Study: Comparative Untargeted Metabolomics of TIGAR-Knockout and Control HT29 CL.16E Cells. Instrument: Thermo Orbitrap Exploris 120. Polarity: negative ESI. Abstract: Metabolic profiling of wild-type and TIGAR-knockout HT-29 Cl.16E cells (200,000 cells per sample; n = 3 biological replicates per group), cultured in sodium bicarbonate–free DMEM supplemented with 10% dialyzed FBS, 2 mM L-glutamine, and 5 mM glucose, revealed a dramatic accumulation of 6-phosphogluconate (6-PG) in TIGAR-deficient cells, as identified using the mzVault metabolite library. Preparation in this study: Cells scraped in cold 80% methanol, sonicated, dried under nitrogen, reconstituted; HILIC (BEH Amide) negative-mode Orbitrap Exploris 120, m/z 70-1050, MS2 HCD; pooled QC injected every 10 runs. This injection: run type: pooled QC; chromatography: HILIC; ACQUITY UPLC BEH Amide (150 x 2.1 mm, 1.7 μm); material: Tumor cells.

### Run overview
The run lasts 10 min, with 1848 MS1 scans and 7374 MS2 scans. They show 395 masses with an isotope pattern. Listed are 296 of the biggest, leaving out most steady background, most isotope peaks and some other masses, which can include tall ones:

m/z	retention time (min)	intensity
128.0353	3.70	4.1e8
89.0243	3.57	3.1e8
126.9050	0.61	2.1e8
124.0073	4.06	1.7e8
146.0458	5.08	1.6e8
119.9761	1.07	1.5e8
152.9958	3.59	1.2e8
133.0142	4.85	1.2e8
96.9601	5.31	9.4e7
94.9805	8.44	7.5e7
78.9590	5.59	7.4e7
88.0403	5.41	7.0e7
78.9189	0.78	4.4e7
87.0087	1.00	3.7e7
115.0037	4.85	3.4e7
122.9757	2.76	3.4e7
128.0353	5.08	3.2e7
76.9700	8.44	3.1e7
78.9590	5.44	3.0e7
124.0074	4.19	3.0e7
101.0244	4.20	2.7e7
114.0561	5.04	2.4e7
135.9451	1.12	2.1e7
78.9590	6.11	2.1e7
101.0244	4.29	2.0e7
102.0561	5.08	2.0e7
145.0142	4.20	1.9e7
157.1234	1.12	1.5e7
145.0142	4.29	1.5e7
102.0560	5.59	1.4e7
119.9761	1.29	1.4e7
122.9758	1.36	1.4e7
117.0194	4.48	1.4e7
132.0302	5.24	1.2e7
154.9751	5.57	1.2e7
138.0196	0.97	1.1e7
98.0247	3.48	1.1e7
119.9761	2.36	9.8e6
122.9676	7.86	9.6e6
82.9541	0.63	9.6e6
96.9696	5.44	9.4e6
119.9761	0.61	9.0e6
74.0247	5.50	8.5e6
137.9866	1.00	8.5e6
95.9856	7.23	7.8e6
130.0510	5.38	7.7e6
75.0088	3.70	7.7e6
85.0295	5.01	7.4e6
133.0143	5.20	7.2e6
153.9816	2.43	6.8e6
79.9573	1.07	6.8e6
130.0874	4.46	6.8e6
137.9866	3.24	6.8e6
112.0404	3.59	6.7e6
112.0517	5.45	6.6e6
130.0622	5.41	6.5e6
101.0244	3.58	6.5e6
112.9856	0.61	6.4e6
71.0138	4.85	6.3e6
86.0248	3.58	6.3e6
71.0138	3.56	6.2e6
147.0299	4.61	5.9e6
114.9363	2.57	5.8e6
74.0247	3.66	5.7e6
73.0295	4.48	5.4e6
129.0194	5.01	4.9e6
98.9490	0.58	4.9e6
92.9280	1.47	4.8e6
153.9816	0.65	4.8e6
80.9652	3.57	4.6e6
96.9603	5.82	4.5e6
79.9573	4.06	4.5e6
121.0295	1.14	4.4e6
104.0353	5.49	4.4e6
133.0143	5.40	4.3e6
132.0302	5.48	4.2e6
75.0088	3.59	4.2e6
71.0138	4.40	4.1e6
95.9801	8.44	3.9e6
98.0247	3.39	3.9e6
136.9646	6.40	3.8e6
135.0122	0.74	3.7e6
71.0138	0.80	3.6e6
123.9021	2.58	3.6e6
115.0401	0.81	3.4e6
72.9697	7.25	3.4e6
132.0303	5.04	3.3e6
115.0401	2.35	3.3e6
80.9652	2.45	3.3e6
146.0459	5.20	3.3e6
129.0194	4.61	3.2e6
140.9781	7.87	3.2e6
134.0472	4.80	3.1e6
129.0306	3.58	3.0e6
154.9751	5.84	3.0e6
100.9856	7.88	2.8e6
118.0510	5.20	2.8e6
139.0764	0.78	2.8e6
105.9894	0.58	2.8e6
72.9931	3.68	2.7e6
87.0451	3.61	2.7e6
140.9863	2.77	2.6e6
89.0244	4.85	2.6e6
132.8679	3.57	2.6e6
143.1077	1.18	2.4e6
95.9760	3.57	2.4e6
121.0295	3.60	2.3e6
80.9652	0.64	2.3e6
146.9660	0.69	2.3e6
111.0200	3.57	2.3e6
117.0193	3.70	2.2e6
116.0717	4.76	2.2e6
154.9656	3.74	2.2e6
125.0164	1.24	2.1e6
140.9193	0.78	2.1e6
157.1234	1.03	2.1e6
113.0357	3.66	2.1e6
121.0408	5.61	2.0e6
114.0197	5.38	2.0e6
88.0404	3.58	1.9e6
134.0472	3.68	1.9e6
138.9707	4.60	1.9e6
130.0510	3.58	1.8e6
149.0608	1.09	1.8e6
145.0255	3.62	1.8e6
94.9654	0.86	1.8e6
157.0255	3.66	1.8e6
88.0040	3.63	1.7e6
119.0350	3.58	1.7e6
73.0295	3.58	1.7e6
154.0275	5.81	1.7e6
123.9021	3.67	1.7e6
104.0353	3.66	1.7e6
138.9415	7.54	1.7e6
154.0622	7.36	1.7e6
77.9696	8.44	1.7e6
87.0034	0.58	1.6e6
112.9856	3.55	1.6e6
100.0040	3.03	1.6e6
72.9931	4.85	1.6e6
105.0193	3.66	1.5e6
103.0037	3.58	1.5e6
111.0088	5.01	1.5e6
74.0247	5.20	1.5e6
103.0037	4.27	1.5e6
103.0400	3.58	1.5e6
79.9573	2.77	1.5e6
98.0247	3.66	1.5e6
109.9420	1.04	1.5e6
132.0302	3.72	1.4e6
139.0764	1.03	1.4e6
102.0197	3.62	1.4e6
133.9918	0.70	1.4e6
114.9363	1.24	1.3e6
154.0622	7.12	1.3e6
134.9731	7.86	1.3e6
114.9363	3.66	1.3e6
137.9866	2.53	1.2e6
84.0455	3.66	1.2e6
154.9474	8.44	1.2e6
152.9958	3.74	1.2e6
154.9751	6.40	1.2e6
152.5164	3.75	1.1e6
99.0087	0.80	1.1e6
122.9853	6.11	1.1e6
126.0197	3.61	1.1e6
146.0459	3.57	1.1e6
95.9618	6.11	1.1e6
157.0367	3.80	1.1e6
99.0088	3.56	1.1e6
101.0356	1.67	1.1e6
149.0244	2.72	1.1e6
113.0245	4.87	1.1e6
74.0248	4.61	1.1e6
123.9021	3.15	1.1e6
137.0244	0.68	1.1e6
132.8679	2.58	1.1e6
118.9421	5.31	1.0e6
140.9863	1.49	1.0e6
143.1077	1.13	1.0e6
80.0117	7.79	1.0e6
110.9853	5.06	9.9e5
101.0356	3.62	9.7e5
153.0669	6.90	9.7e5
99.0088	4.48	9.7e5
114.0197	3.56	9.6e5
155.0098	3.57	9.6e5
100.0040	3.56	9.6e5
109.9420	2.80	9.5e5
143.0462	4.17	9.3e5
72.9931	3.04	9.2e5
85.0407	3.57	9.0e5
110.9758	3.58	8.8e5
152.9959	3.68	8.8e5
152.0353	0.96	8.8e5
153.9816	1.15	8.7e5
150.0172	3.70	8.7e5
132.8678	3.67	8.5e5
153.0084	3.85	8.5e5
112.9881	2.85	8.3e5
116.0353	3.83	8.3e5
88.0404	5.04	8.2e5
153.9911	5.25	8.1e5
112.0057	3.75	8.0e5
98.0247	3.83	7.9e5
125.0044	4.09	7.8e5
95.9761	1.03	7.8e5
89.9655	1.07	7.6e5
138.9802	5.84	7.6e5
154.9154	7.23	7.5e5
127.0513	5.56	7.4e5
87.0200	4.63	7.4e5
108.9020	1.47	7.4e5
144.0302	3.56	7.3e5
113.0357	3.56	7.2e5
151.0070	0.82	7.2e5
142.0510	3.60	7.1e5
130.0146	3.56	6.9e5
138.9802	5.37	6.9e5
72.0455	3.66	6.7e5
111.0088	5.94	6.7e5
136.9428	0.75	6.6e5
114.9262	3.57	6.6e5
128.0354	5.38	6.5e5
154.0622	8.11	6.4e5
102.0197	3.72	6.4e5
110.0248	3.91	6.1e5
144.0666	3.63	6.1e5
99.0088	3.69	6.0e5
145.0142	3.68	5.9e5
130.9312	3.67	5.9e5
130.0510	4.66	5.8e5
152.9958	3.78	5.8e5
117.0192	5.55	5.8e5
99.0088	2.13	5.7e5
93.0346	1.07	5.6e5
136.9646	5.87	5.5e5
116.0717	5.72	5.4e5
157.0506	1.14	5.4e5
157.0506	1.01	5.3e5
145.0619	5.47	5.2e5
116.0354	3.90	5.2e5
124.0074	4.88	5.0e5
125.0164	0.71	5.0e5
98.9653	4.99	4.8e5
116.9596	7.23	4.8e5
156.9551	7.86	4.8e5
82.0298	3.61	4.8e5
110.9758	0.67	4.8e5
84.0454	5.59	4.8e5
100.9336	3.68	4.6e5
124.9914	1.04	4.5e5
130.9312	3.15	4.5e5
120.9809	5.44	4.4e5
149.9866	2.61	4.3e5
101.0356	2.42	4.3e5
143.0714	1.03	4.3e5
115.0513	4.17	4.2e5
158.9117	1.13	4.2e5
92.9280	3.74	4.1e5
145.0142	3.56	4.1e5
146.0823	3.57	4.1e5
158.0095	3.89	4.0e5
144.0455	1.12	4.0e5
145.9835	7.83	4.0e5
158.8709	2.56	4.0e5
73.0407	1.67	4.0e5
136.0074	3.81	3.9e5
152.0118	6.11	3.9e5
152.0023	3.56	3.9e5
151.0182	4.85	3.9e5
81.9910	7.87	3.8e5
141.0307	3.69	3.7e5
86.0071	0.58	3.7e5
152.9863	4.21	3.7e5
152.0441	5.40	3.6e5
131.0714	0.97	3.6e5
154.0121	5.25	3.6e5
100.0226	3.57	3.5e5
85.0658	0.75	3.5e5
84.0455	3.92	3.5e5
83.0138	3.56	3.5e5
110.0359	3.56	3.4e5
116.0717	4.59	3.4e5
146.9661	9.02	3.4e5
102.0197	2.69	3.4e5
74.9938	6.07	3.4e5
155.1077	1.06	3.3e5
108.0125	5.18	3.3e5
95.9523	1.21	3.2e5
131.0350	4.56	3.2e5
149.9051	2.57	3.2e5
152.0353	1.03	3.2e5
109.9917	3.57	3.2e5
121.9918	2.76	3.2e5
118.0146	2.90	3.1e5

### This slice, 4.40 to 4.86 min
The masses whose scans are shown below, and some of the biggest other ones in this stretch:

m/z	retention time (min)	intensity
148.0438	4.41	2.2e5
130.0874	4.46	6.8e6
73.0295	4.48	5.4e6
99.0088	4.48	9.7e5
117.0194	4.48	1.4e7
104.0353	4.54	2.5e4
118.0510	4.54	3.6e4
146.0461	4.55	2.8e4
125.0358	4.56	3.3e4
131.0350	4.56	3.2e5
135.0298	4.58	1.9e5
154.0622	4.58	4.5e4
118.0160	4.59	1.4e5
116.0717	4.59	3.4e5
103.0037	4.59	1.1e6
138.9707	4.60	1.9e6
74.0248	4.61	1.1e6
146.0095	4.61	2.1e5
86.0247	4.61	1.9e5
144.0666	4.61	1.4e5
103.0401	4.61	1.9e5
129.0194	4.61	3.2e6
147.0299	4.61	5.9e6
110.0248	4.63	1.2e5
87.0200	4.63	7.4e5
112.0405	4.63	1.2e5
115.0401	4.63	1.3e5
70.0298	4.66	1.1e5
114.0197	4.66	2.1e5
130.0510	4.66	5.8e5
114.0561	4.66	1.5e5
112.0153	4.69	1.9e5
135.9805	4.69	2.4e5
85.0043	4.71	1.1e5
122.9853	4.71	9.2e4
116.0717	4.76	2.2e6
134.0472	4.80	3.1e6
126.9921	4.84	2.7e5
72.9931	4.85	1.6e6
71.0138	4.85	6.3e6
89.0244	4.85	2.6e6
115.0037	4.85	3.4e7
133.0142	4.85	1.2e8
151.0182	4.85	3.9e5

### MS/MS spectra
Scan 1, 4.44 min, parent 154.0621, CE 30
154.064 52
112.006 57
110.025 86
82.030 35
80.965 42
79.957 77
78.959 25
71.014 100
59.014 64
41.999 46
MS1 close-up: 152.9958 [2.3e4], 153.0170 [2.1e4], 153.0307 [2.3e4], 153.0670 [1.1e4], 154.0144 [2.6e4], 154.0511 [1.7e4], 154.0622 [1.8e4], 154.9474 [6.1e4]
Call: Low-mass fragments fit 110.025 C5H4NO2-, 82.030 C4H4NO-, 71.014 C3H3O2-, 59.014 C2H3O2-. The spectrum may be mixed.

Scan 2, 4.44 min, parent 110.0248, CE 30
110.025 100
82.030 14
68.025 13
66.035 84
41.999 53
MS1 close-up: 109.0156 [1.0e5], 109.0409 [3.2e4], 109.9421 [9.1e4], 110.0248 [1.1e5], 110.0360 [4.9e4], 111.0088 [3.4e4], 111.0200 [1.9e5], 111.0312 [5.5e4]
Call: C5H4NO2-; most likely C5H5NO2 as [M-H]-. No structure assigned. The spectrum may be mixed.
Assigned peaks: 41.999 = CNO- (C4H4O lost) | 66.035 = C4H4N- (CO2 lost) | 82.030 = C4H4NO- (CO lost) | 110.025 = C5H4NO2- precursor
Possible structures for C5H5NO2 [M-H]- (probability): 2,3-Dihydroxypyridine, Oc1cccnc1O: 0.13 | 2,5-Dihydroxypyridine, Oc1ccc(O)nc1: 0.09 | Pyrrole-2-carboxylic acid, O=C(O)c1ccc[nH]1: 0.09 | Pyrrole-3-carboxylic acid, O=C(O)c1cc[nH]c1: 0.03 | none of these: 0.66

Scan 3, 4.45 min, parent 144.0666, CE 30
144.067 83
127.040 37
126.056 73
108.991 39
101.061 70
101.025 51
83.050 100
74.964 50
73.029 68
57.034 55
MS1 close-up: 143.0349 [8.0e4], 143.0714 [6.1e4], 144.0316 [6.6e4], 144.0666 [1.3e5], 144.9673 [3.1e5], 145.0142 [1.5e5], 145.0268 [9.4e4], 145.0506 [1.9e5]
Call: Composition C6H10NO3-; not identified further.
Assigned peaks: 57.034 = C3H5O- (C3H5NO2 lost) | 73.029 = C3H5O2- (C3H5NO lost) | 83.050 = C5H7O- (CH3NO2 lost) | 101.025 = C4H5O3- (C2H5N lost) | 101.061 = C5H9O2- (HNCO lost) | 126.056 = C6H8NO2- (H2O lost) | 127.040 = C6H7O3- (NH3 lost) | 144.067 = C6H10NO3- precursor

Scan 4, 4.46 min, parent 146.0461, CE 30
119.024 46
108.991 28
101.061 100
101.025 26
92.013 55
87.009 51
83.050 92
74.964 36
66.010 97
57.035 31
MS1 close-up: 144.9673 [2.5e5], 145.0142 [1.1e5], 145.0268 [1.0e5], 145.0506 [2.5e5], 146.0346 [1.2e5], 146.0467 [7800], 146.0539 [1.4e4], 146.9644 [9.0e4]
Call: Composition C5H8NO4-; not identified further. The spectrum may be mixed.

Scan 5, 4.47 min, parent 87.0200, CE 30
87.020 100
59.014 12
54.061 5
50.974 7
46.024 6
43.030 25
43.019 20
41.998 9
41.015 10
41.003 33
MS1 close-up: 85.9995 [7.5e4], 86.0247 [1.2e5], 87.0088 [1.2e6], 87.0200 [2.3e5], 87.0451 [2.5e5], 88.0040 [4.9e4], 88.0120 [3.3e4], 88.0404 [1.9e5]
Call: Composition C2H3N2O2-; not identified further. The spectrum may be mixed.

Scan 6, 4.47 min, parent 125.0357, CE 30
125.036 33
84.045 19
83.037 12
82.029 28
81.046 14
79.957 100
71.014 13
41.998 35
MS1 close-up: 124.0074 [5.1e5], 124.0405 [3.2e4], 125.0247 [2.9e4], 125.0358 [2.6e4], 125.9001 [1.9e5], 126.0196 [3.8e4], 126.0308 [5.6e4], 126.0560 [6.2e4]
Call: Low-mass fragments fit 81.046 C4H5N2-, 71.014 C3H3O2-. The spectrum may be mixed.

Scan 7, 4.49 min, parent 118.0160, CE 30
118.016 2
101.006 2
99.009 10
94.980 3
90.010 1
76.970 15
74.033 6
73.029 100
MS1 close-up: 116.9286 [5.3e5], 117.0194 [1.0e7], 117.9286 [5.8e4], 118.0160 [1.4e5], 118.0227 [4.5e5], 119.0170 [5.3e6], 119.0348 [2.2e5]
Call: Unknown. The spectrum may be mixed.

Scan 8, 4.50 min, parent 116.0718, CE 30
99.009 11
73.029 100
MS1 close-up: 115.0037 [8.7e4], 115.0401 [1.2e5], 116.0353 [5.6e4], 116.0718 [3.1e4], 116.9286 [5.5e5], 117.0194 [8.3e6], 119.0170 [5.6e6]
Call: C5H10NO2-; most likely C5H11NO2 as [M-H]-. No structure assigned. Likely class: Carboxylic acids and derivatives.
Assigned peaks: 73.029 = C3H5O2- (C2H5N lost)
Possible structures for C5H11NO2 [M-H]- (probability): 3-amino-2-methylbutanoic acid, CC(N)C(C)C(=O)O: 0.46 | 2-methyl-3-(methylamino)propanoic acid, CNCC(C)C(=O)O: 0.04 | none of these: 0.50

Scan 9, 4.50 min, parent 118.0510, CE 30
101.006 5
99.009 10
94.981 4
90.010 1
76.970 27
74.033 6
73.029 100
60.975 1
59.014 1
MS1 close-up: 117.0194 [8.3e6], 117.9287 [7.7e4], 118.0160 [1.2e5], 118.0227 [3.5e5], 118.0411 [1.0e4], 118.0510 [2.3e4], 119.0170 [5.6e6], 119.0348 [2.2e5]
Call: Composition C4H8NO3-; not identified further.
Assigned peaks: 73.029 = C3H5O2- (CH3NO lost)

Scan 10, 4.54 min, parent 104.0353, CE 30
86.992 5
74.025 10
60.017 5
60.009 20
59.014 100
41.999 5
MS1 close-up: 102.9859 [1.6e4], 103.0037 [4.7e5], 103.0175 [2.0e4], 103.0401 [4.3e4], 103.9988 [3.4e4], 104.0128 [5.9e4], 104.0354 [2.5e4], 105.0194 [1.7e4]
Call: C3H6NO3-; most likely C3H7NO3 as [M-H]-. No structure assigned.
Assigned peaks: 41.999 = CNO- (C2H6O2 lost) | 59.014 = C2H3O2- (CH3NO lost) | 60.009 = CH2NO2- (C2H4O lost) | 74.025 = C2H4NO2- (CH2O lost)

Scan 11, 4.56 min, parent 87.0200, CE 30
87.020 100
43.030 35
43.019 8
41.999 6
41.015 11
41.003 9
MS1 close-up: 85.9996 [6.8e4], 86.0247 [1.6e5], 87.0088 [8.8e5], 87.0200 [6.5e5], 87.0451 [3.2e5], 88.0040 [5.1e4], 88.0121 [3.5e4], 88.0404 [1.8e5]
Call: Composition C2H3N2O2-; not identified further. Likely class: Carboxylic acids and derivatives.
Assigned peaks: 41.999 = CNO- (CH3NO lost) | 87.020 = C2H3N2O2- precursor

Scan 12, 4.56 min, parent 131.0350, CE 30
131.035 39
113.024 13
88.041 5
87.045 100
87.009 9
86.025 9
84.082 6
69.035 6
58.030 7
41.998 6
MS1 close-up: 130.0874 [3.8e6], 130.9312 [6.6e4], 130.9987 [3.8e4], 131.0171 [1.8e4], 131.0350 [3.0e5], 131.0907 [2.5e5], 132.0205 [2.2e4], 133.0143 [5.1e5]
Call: Composition C5H7O4-; not identified further.
Assigned peaks: 69.035 = C4H5O- (CH2O3 lost) | 87.009 = C3H3O3- (C2H4O lost) | 87.045 = C4H7O2- (CO2 lost) | 113.024 = C5H5O3- (H2O lost) | 131.035 = C5H7O4- precursor

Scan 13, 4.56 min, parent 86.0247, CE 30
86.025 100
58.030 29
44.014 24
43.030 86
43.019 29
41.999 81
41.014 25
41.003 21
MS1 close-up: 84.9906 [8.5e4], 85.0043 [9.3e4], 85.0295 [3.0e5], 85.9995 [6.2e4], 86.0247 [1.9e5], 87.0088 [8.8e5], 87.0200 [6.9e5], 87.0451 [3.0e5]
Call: Composition C3H4NO2-; not identified further.
Assigned peaks: 41.003 = C2HO- (CH3NO lost) | 41.999 = CNO- (C2H4O lost) | 43.019 = C2H3O- (HNCO lost) | 44.014 = CH2NO- (C2H2O lost) | 58.030 = C2H4NO- (CO lost) | 86.025 = C3H4NO2- precursor

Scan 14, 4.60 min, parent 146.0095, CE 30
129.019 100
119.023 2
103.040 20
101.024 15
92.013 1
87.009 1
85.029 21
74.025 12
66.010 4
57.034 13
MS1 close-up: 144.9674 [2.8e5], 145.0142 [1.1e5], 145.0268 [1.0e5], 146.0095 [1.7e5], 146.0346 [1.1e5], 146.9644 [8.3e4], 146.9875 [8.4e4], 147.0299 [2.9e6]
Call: Low-mass fragments fit 74.025 C2H4NO2-.

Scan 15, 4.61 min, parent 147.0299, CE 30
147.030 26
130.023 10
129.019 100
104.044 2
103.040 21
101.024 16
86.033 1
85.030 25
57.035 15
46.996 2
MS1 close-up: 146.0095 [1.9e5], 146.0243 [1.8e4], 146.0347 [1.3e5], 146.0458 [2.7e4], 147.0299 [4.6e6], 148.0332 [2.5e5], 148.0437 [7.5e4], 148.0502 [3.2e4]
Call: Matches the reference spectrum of 2-Hydroxyglutaric acid. Formula C5H8O5, ion [M-H]-, structure OC(CCC(=O)O)C(=O)O. Ambiguous: 3-Hydroxyglutaric acid (O=C(O)CC(O)CC(=O)O) fits too. Compound class: Hydroxy acids and derivatives.
Assigned peaks: 57.035 = C3H5O- (C2H2O4 lost) | 85.030 = C4H5O2- (CH2O3 lost) | 101.024 = C4H5O3- (CH2O2 lost) | 103.040 = C4H7O3- (CO2 lost) | 129.019 = C5H5O4- (H2O lost) | 147.030 = C5H7O5- precursor

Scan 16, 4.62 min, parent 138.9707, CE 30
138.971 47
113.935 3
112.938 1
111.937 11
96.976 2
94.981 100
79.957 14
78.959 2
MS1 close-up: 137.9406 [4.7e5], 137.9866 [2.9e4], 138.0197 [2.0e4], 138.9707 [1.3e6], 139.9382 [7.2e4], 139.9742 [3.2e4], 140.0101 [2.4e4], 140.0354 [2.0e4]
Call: Likely Sulfoacetic acid, O=C(O)CS(=O)(=O)O (C2H4O5S, [M-H]-). Likely class: Organic sulfonic acids and derivatives.
Assigned peaks: 94.981 = CH3O3S- (CO2 lost) | 138.971 = C2H3O5S- precursor
Possible structures for C2H4O5S [M-H]- (probability): Sulfoacetic acid, O=C(O)CS(=O)(=O)O: 0.79 | none of these: 0.21

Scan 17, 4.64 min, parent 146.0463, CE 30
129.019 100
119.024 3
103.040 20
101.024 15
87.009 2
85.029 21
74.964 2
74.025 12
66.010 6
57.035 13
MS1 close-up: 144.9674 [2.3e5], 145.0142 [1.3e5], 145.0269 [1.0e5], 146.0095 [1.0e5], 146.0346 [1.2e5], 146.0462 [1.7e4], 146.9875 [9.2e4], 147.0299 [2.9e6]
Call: Composition C5H8NO4-; not identified further.
Assigned peaks: 57.035 = C3H5O- (C2H3NO3 lost) | 74.025 = C2H4NO2- (C3H4O2 lost) | 85.029 = C4H5O2- (CH3NO2 lost) | 101.024 = C4H5O3- (CH3NO lost) | 103.040 = C4H7O3- (HNCO lost) | 129.019 = C5H5O4- (NH3 lost)

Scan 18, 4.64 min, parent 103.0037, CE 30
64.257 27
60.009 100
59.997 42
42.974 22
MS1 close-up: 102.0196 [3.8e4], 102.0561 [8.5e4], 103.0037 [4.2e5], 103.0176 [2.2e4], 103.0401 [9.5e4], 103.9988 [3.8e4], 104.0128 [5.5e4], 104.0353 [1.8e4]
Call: Best ion formula, uncertain: C3H3O4-. Some main peaks are unassigned, so the spectrum may be mixed.

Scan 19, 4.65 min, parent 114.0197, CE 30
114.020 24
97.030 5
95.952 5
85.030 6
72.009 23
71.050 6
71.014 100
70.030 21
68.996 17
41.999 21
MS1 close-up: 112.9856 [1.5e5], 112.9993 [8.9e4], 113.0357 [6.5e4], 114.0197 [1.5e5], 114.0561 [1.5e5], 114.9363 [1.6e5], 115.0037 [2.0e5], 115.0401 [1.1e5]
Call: Composition C4H4NO3-; not identified further.
Assigned peaks: 41.999 = CNO- (C3H4O2 lost) | 70.030 = C3H4NO- (CO2 lost) | 71.014 = C3H3O2- (HNCO lost) | 72.009 = C2H2NO2- (C2H2O lost) | 114.020 = C4H4NO3- precursor

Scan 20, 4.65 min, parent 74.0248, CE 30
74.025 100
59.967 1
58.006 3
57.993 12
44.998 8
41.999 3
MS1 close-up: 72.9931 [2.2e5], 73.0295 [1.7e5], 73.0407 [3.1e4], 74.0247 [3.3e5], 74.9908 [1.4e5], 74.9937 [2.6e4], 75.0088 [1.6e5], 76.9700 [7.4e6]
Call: C2H4NO2-; most likely C2H5NO2 as [M-H]-. No structure assigned. Likely class: Carboxylic acids and derivatives.
Assigned peaks: 41.999 = CNO- (CH4O lost) | 44.998 = CHO2- (CH3N lost) | 57.993 = CNO2- (CH4 lost) | 74.025 = C2H4NO2- precursor
Possible structures for C2H5NO2 [M-H]- (probability): Acetohydroxamic acid, CC(=O)NO: 0.42 | Glycine, NCC(=O)O: 0.05 | none of these: 0.53

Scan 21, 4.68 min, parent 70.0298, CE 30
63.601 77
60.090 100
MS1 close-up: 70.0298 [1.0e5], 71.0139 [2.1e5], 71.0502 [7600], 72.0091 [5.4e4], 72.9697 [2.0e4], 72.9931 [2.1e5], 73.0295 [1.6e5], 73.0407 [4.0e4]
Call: Composition C3H4NO-; not identified further. May be an in-source fragment.

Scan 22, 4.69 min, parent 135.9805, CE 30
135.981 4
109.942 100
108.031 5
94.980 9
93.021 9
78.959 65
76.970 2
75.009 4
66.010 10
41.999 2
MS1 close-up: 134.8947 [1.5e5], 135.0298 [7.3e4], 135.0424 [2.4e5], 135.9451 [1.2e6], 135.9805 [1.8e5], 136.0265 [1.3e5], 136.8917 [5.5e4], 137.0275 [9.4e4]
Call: Reads as inorganic or metal-containing ion. The spectrum may be mixed.

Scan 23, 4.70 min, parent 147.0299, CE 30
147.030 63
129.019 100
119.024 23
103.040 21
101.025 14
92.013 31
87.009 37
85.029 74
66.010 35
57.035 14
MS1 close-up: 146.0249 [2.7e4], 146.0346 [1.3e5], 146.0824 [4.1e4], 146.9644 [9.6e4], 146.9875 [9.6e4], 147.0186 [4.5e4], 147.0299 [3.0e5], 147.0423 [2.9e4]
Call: Composition C5H7O5-; not identified further. Likely class: Fatty Acyls.
Assigned peaks: 57.035 = C3H5O- (C2H2O4 lost) | 85.029 = C4H5O2- (CH2O3 lost) | 87.009 = C3H3O3- (C2H4O2 lost) | 101.025 = C4H5O3- (CH2O2 lost) | 103.040 = C4H7O3- (CO2 lost) | 129.019 = C5H5O4- (H2O lost) | 147.030 = C5H7O5- precursor

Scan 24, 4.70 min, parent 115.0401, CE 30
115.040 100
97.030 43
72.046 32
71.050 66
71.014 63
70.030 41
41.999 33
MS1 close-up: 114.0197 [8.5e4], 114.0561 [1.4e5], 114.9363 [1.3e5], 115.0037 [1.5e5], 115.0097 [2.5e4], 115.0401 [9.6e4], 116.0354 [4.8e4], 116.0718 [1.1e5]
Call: C5H7O3-; most likely C5H8O3 as [M-H]-. No structure assigned.
Assigned peaks: 71.014 = C3H3O2- (C2H4O lost) | 71.050 = C4H7O- (CO2 lost) | 97.030 = C5H5O2- (H2O lost) | 115.040 = C5H7O3- precursor

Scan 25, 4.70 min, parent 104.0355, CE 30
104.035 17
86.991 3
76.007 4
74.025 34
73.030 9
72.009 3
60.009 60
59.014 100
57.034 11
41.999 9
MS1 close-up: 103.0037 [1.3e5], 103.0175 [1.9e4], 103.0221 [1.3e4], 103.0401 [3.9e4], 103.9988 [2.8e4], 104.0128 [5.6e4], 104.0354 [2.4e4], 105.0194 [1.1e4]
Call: C3H6NO3-; most likely C3H7NO3 as [M-H]-. No structure assigned.
Assigned peaks: 41.999 = CNO- (C2H6O2 lost) | 59.014 = C2H3O2- (CH3NO lost) | 60.009 = CH2NO2- (C2H4O lost) | 74.025 = C2H4NO2- (CH2O lost) | 104.035 = C3H6NO3- precursor
Possible structures for C3H7NO3 [M-H]- (probability): 2-nitro-1-propanol, CC(CO)[N+](=O)[O-]: 0.15 | SERINE, NC(CO)C(=O)O: 0.10 | 3-Nitropropanol, O=[N+]([O-])CCCO: 0.03 | N,N-bis(hydroxymethyl)formamide, O=CN(CO)CO: 0.03 | none of these: 0.69

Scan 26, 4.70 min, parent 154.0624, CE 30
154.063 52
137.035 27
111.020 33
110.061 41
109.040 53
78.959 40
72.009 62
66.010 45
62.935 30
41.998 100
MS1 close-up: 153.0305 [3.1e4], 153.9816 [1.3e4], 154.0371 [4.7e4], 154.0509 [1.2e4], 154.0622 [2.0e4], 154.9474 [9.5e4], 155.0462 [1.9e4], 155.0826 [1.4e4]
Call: Composition C6H8N3O2-; not identified further. Likely class: Carboxylic acids and derivatives.
Assigned peaks: 41.998 = CNO- | 72.009 = C2H2NO2- (C4H6N2 lost) | 109.040 = C5H5N2O- (CH3NO lost) | 111.020 = C4H3N2O2- (C2H5N lost) | 137.035 = C6H5N2O2- (NH3 lost) | 154.063 = C6H8N3O2- precursor

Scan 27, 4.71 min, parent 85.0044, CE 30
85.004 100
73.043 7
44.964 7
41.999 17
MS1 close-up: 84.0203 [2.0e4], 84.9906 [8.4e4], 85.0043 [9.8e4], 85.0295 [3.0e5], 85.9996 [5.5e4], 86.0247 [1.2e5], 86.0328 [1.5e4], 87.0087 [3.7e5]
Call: Composition C2HN2O2-; not identified further.
Assigned peaks: 41.999 = CNO- (HNCO lost) | 85.004 = C2HN2O2- precursor

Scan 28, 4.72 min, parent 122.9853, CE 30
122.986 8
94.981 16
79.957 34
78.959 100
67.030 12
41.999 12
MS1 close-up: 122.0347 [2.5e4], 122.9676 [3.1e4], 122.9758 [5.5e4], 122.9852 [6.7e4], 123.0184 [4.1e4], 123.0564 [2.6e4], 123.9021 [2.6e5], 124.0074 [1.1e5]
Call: Composition C2H4O4P-; not identified further.
Assigned peaks: 78.959 = O3P- (C2H4O lost) | 122.986 = C2H4O4P- precursor

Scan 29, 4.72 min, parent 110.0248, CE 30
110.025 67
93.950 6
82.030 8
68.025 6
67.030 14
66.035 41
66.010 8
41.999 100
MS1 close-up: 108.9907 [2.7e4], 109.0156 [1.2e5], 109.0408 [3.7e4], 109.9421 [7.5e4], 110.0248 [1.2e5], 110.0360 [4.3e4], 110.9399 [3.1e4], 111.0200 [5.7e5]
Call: Composition C5H4NO2-; not identified further. May be an in-source fragment.
Assigned peaks: 41.999 = CNO- (C4H4O lost) | 66.035 = C4H4N- (CO2 lost) | 82.030 = C4H4NO- (CO lost) | 110.025 = C5H4NO2- precursor

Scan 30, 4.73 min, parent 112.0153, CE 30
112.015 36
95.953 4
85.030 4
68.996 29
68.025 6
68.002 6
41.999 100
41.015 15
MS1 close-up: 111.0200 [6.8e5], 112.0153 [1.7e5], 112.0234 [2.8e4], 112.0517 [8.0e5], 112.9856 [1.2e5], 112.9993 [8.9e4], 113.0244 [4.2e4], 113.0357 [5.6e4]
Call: C3H2N3O2-; most likely C3H3N3O2 as [M-H]-. No structure assigned.
Assigned peaks: 41.999 = CNO- (C2H2N2O lost) | 112.015 = C3H2N3O2- precursor
Possible structures for C3H3N3O2 [M-H]- (probability): 2H-1,2,4-triazine-3,5-dione, O=c1cn[nH]c(=O)[nH]1: 0.39 | 2-amino-1H-imidazole-4,5-dione, NC1=NC(=O)C(=O)N1: 0.05 | none of these: 0.56

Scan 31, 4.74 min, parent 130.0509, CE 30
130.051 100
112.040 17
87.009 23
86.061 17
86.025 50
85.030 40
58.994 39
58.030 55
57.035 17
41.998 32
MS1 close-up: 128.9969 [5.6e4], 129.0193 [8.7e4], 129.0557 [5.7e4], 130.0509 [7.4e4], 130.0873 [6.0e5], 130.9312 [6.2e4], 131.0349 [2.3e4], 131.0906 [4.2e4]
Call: Composition C5H8NO3-; not identified further.
Assigned peaks: 41.998 = CNO- (C4H8O2 lost) | 57.035 = C3H5O- (C2H3NO2 lost) | 58.030 = C2H4NO- (C3H4O2 lost) | 85.030 = C4H5O2- (CH3NO lost) | 86.025 = C3H4NO2- (C2H4O lost) | 86.061 = C4H8NO- (CO2 lost) | 87.009 = C3H3O3- (C2H5N lost) | 112.040 = C5H6NO2- (H2O lost) | 130.051 = C5H8NO3- precursor

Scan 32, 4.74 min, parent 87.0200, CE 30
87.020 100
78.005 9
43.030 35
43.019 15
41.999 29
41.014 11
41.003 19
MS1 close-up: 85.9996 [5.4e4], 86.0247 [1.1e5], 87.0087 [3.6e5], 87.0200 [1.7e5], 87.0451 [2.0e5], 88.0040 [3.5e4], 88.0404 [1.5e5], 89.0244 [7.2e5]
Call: Composition C2H3N2O2-; not identified further.
Assigned peaks: 41.999 = CNO- (CH3NO lost) | 87.020 = C2H3N2O2- precursor

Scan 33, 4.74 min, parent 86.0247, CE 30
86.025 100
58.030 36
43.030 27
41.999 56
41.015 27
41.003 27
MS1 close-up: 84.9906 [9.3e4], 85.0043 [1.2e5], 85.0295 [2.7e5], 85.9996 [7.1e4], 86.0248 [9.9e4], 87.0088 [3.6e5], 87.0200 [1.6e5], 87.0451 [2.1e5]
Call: Composition C3H4NO2-; not identified further.
Assigned peaks: 41.003 = C2HO- (CH3NO lost) | 41.999 = CNO- (C2H4O lost) | 58.030 = C2H4NO- (CO lost) | 86.025 = C3H4NO2- precursor

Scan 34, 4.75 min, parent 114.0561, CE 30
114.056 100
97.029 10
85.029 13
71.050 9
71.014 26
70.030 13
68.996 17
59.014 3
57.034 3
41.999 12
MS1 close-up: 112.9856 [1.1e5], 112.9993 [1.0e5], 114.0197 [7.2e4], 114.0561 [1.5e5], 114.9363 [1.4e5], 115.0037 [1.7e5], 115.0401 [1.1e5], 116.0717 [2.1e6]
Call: Composition C5H8NO2-; not identified further.
Assigned peaks: 41.999 = CNO- (C4H8O lost) | 57.034 = C3H5O- (C2H3NO lost) | 59.014 = C2H3O2- (C3H5N lost) | 70.030 = C3H4NO- (C2H4O lost) | 71.014 = C3H3O2- (C2H5N lost) | 71.050 = C4H7O- (HNCO lost) | 85.029 = C4H5O2- (CH3N lost) | 97.029 = C5H5O2- (NH3 lost) | 114.056 = C5H8NO2- precursor

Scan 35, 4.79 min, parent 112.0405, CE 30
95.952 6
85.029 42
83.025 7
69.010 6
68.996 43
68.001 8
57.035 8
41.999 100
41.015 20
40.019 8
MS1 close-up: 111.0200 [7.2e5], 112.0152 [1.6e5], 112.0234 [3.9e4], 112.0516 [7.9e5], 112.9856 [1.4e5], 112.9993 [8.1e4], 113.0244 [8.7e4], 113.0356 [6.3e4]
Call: Composition C5H6NO2-; not identified further.
Assigned peaks: 40.019 = C2H2N- (C3H4O2 lost) | 41.999 = CNO- (C4H6O lost) | 57.035 = C3H5O- (C2HNO lost) | 85.029 = C4H5O2- (HCN lost)

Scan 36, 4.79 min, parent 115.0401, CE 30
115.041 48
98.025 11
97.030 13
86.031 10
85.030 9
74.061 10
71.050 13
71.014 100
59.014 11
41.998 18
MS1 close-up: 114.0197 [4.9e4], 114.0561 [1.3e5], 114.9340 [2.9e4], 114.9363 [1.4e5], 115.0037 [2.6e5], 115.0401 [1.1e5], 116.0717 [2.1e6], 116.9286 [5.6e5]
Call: C5H7O3-; most likely C5H8O3 as [M-H]-. No structure assigned.
Assigned peaks: 59.014 = C2H3O2- (C3H4O lost) | 71.014 = C3H3O2- (C2H4O lost) | 71.050 = C4H7O- (CO2 lost) | 85.030 = C4H5O2- (CH2O lost) | 97.030 = C5H5O2- (H2O lost) | 115.041 = C5H7O3- precursor

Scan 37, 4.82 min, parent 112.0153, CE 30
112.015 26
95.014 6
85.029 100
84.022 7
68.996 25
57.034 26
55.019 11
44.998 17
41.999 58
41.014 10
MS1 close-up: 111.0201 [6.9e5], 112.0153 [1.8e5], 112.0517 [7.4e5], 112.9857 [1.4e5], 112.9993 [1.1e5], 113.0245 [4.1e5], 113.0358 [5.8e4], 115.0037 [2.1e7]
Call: Composition C3H2N3O2-; not identified further. A better scan would help confirm this. The spectrum may be mixed.

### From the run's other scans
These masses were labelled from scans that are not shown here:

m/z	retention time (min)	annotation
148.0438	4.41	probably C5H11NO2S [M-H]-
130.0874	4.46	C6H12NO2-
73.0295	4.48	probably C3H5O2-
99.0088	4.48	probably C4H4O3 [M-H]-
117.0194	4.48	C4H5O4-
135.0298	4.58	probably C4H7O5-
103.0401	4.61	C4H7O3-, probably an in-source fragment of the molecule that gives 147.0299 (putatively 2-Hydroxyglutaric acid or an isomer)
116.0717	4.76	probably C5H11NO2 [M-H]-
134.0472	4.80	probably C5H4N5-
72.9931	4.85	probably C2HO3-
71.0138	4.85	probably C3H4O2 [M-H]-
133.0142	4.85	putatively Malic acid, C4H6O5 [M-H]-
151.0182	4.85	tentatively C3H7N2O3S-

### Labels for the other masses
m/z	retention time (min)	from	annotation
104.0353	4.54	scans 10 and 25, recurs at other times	probably C3H7NO3 [M-H]- (perhaps background, or a peak's tail)
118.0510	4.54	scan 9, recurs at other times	C4H8NO3- (perhaps background, or a peak's tail)
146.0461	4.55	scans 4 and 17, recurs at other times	probably C5H8NO4- (the spectrum may be mixed) (perhaps background, or a peak's tail)
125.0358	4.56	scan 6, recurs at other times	no label (perhaps background, or a peak's tail)
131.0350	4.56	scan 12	C5H7O4-
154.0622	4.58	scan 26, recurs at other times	C6H8N3O2- (perhaps background, or a peak's tail)
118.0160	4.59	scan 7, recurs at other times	no label (perhaps background, or a peak's tail)
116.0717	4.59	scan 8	probably C5H11NO2 [M-H]-
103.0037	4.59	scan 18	tentatively C3H3O4- (the spectrum may be mixed)
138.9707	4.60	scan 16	likely Sulfoacetic acid, C2H4O5S [M-H]-
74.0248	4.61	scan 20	probably C2H5NO2 [M-H]-
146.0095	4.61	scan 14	no label
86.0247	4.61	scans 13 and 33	C3H4NO2-
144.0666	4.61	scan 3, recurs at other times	C6H10NO3- (perhaps background, or a peak's tail)
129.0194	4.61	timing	probably [M-H-H2O]- of the molecule that gives 147.0299 (putatively 2-Hydroxyglutaric acid or an isomer)
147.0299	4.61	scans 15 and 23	putatively 2-Hydroxyglutaric acid or an isomer, C5H8O5 [M-H]-
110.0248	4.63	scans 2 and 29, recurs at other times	probably C5H5NO2 [M-H]- (the spectrum may be mixed) (perhaps background, or a peak's tail)
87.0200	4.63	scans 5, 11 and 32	probably C2H3N2O2- (the spectrum may be mixed)
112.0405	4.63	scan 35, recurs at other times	C5H6NO2- (perhaps background, or a peak's tail)
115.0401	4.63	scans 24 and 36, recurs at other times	probably C5H8O3 [M-H]- (perhaps background, or a peak's tail)
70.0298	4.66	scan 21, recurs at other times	probably C3H4NO- (perhaps background, or a peak's tail)
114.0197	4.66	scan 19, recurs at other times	C4H4NO3- (perhaps background, or a peak's tail)
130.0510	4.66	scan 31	C5H8NO3-
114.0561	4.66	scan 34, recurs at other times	C5H8NO2- (perhaps background, or a peak's tail)
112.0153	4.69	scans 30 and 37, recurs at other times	probably C3H3N3O2 [M-H]- (perhaps background, or a peak's tail)
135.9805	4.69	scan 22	probably an inorganic or metal-containing ion
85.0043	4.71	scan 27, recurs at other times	C2HN2O2- (perhaps background, or a peak's tail)
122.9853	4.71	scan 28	C2H4O4P-
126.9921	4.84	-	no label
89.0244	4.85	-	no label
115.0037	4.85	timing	probably [M-H-H2O]- of the molecule that gives 133.0142 (putatively Malic acid)

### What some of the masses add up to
- At 4.61 min, 3 masses probably come from one molecule, putatively 2-Hydroxyglutaric acid or an isomer (C5H8O5): 147.0299 [M-H]-, 129.0194 [M-H-H2O]- and 103.0401 fragment.
- At 4.85 min, 2 masses probably come from one molecule, putatively Malic acid (C4H6O5): 133.0142 [M-H]- and 115.0037 [M-H-H2O]-.